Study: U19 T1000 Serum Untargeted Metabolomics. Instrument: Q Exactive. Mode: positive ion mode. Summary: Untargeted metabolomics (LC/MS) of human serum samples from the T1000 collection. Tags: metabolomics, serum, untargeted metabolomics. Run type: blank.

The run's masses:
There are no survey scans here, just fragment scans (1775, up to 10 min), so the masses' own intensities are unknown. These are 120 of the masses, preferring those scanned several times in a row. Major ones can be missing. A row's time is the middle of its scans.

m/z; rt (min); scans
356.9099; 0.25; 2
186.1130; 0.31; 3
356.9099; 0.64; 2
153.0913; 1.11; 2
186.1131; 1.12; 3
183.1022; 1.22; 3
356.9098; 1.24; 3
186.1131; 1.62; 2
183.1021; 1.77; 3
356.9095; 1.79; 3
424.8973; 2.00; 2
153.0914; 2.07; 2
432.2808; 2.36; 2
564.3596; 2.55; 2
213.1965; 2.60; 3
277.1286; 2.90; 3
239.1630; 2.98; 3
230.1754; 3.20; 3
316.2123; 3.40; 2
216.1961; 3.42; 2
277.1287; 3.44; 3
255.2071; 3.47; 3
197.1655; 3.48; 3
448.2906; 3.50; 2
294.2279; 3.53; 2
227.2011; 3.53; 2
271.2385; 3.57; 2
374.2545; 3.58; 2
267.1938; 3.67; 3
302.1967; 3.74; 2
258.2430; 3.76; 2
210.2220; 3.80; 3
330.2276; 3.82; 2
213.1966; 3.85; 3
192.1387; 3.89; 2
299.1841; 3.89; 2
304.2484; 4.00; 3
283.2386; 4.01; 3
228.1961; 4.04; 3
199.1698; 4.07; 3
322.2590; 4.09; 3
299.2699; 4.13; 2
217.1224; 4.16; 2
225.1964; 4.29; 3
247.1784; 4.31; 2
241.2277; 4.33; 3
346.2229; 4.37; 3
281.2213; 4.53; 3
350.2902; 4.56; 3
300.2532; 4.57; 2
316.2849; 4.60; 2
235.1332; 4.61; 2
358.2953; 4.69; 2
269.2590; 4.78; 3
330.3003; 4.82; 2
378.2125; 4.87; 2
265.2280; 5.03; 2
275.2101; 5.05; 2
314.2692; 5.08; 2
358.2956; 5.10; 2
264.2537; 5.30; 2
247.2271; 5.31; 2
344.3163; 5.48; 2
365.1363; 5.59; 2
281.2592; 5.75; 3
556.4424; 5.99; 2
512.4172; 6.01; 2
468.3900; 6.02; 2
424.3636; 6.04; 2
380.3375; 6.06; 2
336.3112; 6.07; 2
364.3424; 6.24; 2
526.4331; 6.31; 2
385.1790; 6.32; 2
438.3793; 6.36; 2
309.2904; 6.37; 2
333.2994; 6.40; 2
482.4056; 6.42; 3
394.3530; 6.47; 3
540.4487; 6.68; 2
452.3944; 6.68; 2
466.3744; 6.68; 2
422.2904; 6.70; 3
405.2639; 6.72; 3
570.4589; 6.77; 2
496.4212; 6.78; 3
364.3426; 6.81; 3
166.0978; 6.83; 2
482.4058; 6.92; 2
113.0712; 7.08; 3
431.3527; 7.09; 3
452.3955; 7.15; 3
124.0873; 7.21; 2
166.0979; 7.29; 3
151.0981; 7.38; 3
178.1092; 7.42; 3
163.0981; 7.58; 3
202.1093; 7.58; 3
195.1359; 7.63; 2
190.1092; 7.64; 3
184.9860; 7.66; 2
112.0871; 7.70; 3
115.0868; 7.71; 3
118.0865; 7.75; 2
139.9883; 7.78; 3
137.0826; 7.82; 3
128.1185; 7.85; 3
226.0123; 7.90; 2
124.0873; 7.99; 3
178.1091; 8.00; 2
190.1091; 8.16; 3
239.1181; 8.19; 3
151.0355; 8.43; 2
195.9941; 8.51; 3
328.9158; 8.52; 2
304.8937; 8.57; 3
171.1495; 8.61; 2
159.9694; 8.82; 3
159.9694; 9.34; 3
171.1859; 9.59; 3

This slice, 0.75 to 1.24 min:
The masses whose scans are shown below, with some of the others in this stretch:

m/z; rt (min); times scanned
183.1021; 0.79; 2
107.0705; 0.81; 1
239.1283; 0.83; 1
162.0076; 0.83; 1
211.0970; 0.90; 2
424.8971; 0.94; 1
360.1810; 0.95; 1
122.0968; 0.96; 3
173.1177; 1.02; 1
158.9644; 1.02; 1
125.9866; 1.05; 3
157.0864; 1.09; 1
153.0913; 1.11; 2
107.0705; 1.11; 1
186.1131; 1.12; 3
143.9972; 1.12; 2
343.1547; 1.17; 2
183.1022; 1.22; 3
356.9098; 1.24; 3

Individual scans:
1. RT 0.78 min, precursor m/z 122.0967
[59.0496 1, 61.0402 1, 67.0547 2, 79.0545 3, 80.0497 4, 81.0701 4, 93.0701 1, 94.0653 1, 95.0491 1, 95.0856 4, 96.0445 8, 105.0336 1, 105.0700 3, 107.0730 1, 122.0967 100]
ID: Ion formula C8H12N+; adduct and structure open.
Peaks:
- 67.0547 C5H7+ (C3H5N lost)
- 79.0545 C6H7+ (C2H5N lost)
- 80.0497 C5H6N+ (C3H6 lost)
- 81.0701 C6H9+ (C2H3N lost)
- 93.0701 C7H9+ (CH3N lost)
- 94.0653 C6H8N+ (C2H4 lost)
- 95.0856 C7H11+ (HCN lost)
- 105.0700 C8H9+ (NH3 lost)
- 122.0967 precursor

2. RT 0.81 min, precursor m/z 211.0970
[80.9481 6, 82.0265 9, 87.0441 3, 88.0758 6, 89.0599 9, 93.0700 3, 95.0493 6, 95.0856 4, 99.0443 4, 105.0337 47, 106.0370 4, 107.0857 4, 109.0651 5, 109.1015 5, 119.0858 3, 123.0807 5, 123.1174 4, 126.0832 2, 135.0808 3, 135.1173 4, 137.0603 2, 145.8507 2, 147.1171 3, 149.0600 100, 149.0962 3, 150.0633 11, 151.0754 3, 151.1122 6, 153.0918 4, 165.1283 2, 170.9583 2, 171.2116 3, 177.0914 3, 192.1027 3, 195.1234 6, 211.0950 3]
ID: Likely 2-(2-Hydroxyethoxy)ethyl benzoate, O=C(OCCOCCO)c1ccccc1 (C11H14O4, [M+H]+). Likely class: Benzene and substituted derivatives.
Peaks:
- 89.0599 C4H9O2+ (piece *CCOCCO)
- 95.0493 C6H7O+ (C5H8O3 lost)
- 95.0856 C7H11+ (C4H4O4 lost)
- 99.0443 C5H7O2+ (C6H8O2 lost)
- 105.0337 C7H5O+ benzoyl
- 109.0651 C7H9O+ (C4H6O3 lost)
- 109.1015 C8H13+ (C3H2O4 lost)
- 149.0600 C9H9O2+ (piece *CCOC(=O)c1ccccc1)
- 153.0918 C9H13O2+ (C2H2O2 lost)
- 211.0950 precursor
Possible structures for C11H14O4 [M+H]+ (probability):
- 0.71 2-(2-Hydroxyethoxy)ethyl benzoate, O=C(OCCOCCO)c1ccccc1
- 0.29 something else

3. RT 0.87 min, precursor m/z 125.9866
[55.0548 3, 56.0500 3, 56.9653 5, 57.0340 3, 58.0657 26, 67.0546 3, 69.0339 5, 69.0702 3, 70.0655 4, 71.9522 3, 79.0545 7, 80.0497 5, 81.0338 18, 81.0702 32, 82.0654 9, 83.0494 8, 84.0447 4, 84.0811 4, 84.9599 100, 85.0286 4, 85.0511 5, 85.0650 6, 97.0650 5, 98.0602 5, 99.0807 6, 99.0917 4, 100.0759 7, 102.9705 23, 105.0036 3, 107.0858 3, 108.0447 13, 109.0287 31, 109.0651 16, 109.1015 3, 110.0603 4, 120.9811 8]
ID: Not annotated.

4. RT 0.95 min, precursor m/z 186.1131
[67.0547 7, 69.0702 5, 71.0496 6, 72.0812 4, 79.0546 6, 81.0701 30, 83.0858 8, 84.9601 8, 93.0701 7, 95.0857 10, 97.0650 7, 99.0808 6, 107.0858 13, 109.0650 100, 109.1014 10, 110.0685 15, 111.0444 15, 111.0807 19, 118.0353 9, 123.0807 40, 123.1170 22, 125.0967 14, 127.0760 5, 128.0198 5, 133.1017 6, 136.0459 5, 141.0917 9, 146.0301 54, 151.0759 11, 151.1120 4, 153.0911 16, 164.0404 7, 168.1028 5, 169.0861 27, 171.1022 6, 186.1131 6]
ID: Ion C9H16NO3+, likely [M+NH4]+ of C9H12O3; structure open.
Peaks:
- 67.0547 C5H7+ (C4H9NO3 lost)
- 69.0702 C5H9+ (C4H7NO3 lost)
- 71.0496 C4H7O+ (C5H9NO2 lost)
- 79.0546 C6H7+ (C3H9NO3 lost)
- 81.0701 C6H9+ (C3H7NO3 lost)
- 83.0858 C6H11+ (C3H5NO3 lost)
- 93.0701 C7H9+ (C2H7NO3 lost)
- 95.0857 C7H11+ (C2H5NO3 lost)
- 97.0650 C6H9O+ (C3H7NO2 lost)
- 99.0808 C6H11O+ (C3H5NO2 lost)
- 107.0858 C8H11+ (CH5NO3 lost)
- 109.0650 C7H9O+ (C2H7NO2 lost)
- 109.1014 C8H13+ (CH3NO3 lost)
- 111.0444 C6H7O2+ (C3H9NO lost)
- 111.0807 C7H11O+ (C2H5NO2 lost)
- 125.0967 C8H13O+ (CH3NO2 lost)
- 127.0760 C7H11O2+ (C2H5NO lost)
- 141.0917 C8H13O2+ (CH3NO lost)
- 151.0759 C9H11O2+ (H2O + NH3 lost)
- 168.1028 C9H14NO2+ (H2O lost)
- 169.0861 C9H13O3+ (NH3 lost)
- 186.1131 precursor

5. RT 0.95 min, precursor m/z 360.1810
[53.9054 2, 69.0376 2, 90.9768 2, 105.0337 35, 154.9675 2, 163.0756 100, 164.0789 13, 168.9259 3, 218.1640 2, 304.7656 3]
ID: [M+NH4]+ of C20H22O5; best candidate, uncertain: Di(propylene glycol) dibenzoate, CC(COCC(C)OC(=O)c1ccccc1)OC(=O)c1ccccc1. Likely class: Benzene and substituted derivatives.
Peaks:
- 105.0337 C7H5O+
- 163.0756 C10H11O2+ (C10H15NO3 lost)
Possible structures for C20H22O5 [M+NH4]+ (probability):
- 0.55 Di(propylene glycol) dibenzoate, CC(COCC(C)OC(=O)c1ccccc1)OC(=O)c1ccccc1
- 0.14 2-(2-benzoyloxypropoxy)propyl benzoate, CC(COC(=O)c1ccccc1)OCC(C)OC(=O)c1ccccc1
- 0.06 2-(1-benzoyloxypropan-2-yloxy)propyl benzoate, CC(COC(=O)c1ccccc1)OC(C)COC(=O)c1ccccc1
- 0.04 3-(3-benzoyloxypropoxy)propyl benzoate, O=C(OCCCOCCCOC(=O)c1ccccc1)c1ccccc1
- 0.21 something else

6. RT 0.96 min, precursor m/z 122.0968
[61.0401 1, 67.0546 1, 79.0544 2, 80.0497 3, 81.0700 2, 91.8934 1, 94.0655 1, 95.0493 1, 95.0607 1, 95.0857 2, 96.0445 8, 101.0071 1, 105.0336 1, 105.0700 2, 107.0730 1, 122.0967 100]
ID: Ion formula C8H12N+; adduct and structure open.
Peaks:
- 67.0546 C5H7+ (C3H5N lost)
- 79.0544 C6H7+ (C2H5N lost)
- 80.0497 C5H6N+ (C3H6 lost)
- 81.0700 C6H9+ (C2H3N lost)
- 94.0655 C6H8N+ (C2H4 lost)
- 95.0857 C7H11+ (HCN lost)
- 105.0700 C8H9+ (NH3 lost)
- 107.0730 C7H9N+•
- 122.0967 precursor

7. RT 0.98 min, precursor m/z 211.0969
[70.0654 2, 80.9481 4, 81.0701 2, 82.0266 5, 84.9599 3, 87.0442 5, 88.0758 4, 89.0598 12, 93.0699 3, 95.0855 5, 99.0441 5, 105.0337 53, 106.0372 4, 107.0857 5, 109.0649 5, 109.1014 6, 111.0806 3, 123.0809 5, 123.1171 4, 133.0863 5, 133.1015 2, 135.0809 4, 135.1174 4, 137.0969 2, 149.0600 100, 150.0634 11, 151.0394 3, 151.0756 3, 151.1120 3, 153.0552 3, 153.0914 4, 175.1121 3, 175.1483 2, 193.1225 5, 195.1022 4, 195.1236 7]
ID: Likely 2-(2-Hydroxyethoxy)ethyl benzoate, O=C(OCCOCCO)c1ccccc1 (C11H14O4, [M+H]+). Likely class: Benzene and substituted derivatives.
Peaks:
- 87.0442 C4H7O2+ (C7H8O2 lost)
- 89.0598 C4H9O2+ (piece *CCOCCO)
- 95.0855 C7H11+ (C4H4O4 lost)
- 99.0441 C5H7O2+ (C6H8O2 lost)
- 105.0337 C7H5O+ benzoyl
- 107.0857 C8H11+ (C3H4O4 lost)
- 109.0649 C7H9O+ (C4H6O3 lost)
- 109.1014 C8H13+ (C3H2O4 lost)
- 135.0809 C9H11O+ (C2H4O3 lost)
- 149.0600 C9H9O2+ (piece *CCOC(=O)c1ccccc1)
- 153.0914 C9H13O2+ (C2H2O2 lost)
Possible structures for C11H14O4 [M+H]+ (probability):
- 0.71 2-(2-Hydroxyethoxy)ethyl benzoate, O=C(OCCOCCO)c1ccccc1
- 0.29 something else

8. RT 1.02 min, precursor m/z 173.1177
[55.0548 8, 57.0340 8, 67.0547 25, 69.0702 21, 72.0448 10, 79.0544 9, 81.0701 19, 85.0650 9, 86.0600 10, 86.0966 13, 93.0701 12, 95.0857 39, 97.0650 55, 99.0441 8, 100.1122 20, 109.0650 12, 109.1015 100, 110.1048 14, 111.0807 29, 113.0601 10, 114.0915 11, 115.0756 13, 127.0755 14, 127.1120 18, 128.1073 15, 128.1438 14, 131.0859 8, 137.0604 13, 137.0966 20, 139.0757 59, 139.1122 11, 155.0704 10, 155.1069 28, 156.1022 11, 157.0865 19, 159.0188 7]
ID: The ion is best explained as C9H17O3+.
Peaks:
- 55.0548 C4H7+ (C5H10O3 lost)
- 57.0340 C3H5O+ (C6H12O2 lost)
- 67.0547 C5H7+ (C4H10O3 lost)
- 69.0702 C5H9+ (C4H8O3 lost)
- 79.0544 C6H7+
- 81.0701 C6H9+ (C3H8O3 lost)
- 85.0650 C5H9O+ (C4H8O2 lost)
- 93.0701 C7H9+
- 95.0857 C7H11+ (C2H6O3 lost)
- 97.0650 C6H9O+ (C3H8O2 lost)
- 99.0441 C5H7O2+ (C4H10O lost)
- 109.0650 C7H9O+
- 109.1015 C8H13+ (CH2O2 + H2O lost)
- 111.0807 C7H11O+ (C2H6O2 lost)
- 113.0601 C6H9O2+ (C3H8O lost)
- 115.0756 C6H11O2+ (C3H6O lost)
- 127.0755 C7H11O2+ (C2H6O lost)
- 127.1120 C8H15O+ (CH2O2 lost)
- 137.0966 C9H13O+ (2 H2O lost)
- 139.0757 C8H11O2+
- 155.1069 C9H15O2+ (H2O lost)
- 157.0865 C8H13O3+ (CH4 lost)

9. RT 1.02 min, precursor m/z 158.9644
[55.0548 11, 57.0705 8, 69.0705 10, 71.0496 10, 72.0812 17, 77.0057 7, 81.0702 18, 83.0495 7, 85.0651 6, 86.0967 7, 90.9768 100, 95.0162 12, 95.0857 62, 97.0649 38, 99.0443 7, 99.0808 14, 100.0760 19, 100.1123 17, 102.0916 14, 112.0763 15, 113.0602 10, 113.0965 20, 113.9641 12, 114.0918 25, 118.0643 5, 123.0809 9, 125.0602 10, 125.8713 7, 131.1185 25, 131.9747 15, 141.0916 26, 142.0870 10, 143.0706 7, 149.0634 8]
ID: Not annotated.

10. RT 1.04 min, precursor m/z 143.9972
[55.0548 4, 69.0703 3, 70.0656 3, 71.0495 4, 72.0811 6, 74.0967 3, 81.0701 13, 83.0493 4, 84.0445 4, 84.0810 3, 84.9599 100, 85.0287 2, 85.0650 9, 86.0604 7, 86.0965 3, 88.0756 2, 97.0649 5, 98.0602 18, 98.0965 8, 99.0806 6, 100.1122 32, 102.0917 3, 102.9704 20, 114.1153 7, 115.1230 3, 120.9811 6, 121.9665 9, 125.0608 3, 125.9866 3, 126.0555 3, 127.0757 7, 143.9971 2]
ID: No confident match or formula.

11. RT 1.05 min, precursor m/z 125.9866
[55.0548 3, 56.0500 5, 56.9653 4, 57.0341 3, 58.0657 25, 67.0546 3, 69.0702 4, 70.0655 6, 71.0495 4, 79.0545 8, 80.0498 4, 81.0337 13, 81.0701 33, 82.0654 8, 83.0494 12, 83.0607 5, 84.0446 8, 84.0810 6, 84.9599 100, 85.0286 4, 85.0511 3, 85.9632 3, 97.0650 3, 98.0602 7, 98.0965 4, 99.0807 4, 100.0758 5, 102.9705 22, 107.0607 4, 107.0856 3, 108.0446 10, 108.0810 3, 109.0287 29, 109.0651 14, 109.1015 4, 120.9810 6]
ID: Not annotated.

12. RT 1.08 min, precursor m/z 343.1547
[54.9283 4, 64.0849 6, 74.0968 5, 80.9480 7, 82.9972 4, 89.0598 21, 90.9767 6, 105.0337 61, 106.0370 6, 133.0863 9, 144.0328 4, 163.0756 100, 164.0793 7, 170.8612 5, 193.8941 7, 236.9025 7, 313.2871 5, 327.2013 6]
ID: Ion formula C20H23O5+; adduct and structure open. Another ion of the same compound would help confirm this.
Peaks:
- 105.0337 C7H5O+
- 163.0756 C10H11O2+ (C10H12O3 lost)

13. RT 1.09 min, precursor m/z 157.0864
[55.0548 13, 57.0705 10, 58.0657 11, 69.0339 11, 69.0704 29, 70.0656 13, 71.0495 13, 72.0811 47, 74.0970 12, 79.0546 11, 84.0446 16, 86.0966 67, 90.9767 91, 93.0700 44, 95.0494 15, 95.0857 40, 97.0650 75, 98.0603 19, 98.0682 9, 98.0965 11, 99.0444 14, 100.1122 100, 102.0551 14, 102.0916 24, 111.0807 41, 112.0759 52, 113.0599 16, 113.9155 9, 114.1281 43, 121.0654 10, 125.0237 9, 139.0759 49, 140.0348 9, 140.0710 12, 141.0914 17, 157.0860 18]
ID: Neutral losses: H2O to 139.0759, CH2O2 to 111.0807, C2H4O2 to 97.0650, CH2O2 + H2O to 93.0700. Fragments with one fitting formula: 141.0914 C8H13O2+, 139.0759 C8H11O2+, 113.0599 C6H9O2+, 112.0759 C6H10NO+, 111.0807 C7H11O+, 102.0551 C4H8NO2+, 99.0444 C5H7O2+, 98.0603 C5H8NO+, 97.0650 C6H9O+, 95.0857 C7H11+, 95.0494 C6H7O+, 93.0700 C7H9+, 84.0446 C4H6NO+, 79.0546 C6H7+, 71.0495 C4H7O+, 69.0704 C5H9+, 69.0339 C4H5O+, 57.0705 C4H9+, 55.0548 C4H7+. Often a marker: 84.0446 (glutamate or glutamine fragment); isomers are possible.

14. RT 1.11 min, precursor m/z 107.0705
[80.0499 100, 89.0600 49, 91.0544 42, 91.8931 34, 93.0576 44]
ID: Ion C4H11O3+, likely [M+H]+ of C4H10O3; structure open. Some main peaks are unassigned, so the spectrum may be mixed.

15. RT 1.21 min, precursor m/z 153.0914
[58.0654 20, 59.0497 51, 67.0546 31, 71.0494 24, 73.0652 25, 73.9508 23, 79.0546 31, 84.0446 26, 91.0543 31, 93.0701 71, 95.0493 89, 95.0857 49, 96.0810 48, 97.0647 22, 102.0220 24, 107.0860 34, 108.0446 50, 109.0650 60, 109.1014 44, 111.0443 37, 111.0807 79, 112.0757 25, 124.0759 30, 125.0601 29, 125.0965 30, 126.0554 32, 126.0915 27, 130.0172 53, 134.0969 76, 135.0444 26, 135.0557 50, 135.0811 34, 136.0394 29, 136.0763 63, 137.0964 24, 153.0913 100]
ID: Ion formula C9H13O2+; adduct and structure open.
Peaks:
- 59.0497 C3H7O+ (C6H6O lost)
- 67.0546 C5H7+ (C4H6O2 lost)
- 71.0494 C4H7O+ (C5H6O lost)
- 73.0652 C4H9O+ (C5H4O lost)
- 79.0546 C6H7+ (C3H6O2 lost)
- 91.0543 C7H7+ (C2H6O2 lost)
- 93.0701 C7H9+ (C2H4O2 lost)
- 95.0493 C6H7O+ (C3H6O lost)
- 95.0857 C7H11+ (C2H2O2 lost)
- 97.0647 C6H9O+ (C3H4O lost)
- 107.0860 C8H11+ (CH2O2 lost)
- 109.0650 C7H9O+ (C2H4O lost)
- 109.1014 C8H13+ (CO2 lost)
- 111.0443 C6H7O2+ (C3H6 lost)
- 111.0807 C7H11O+ (C2H2O lost)
- 125.0601 C7H9O2+ (C2H4 lost)
- 125.0965 C8H13O+ (CO lost)
- 135.0811 C9H11O+ (H2O lost)
- 153.0913 precursor

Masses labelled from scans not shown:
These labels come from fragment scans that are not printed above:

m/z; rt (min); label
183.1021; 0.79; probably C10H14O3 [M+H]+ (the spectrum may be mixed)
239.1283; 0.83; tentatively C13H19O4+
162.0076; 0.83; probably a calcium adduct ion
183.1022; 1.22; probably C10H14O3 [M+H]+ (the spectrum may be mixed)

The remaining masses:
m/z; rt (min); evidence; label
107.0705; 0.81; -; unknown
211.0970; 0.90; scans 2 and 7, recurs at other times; likely 2-(2-Hydroxyethoxy)ethyl benzoate, C11H14O4 [M+H]+, usually a lab contaminant (perhaps background, or a peak's tail)
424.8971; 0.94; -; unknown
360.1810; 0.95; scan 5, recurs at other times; tentatively Di(propylene glycol) dibenzoate, C20H22O5 [M+NH4]+, usually a lab contaminant (perhaps background, or a peak's tail)
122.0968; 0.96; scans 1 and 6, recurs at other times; C8H12N+ (perhaps background, or a peak's tail)
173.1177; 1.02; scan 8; C9H17O3+
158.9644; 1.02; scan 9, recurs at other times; unknown (perhaps background, or a peak's tail)
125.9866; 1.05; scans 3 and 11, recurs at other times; unknown (perhaps background, or a peak's tail)
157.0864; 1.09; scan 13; unknown
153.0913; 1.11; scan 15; C9H13O2+
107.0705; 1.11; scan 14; probably C4H10O3 [M+H]+ (the spectrum may be mixed)
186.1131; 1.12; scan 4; probably C9H12O3 [M+NH4]+
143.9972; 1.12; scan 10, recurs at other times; unknown (perhaps background, or a peak's tail)
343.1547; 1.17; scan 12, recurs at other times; probably C20H23O5+ (perhaps background, or a peak's tail)
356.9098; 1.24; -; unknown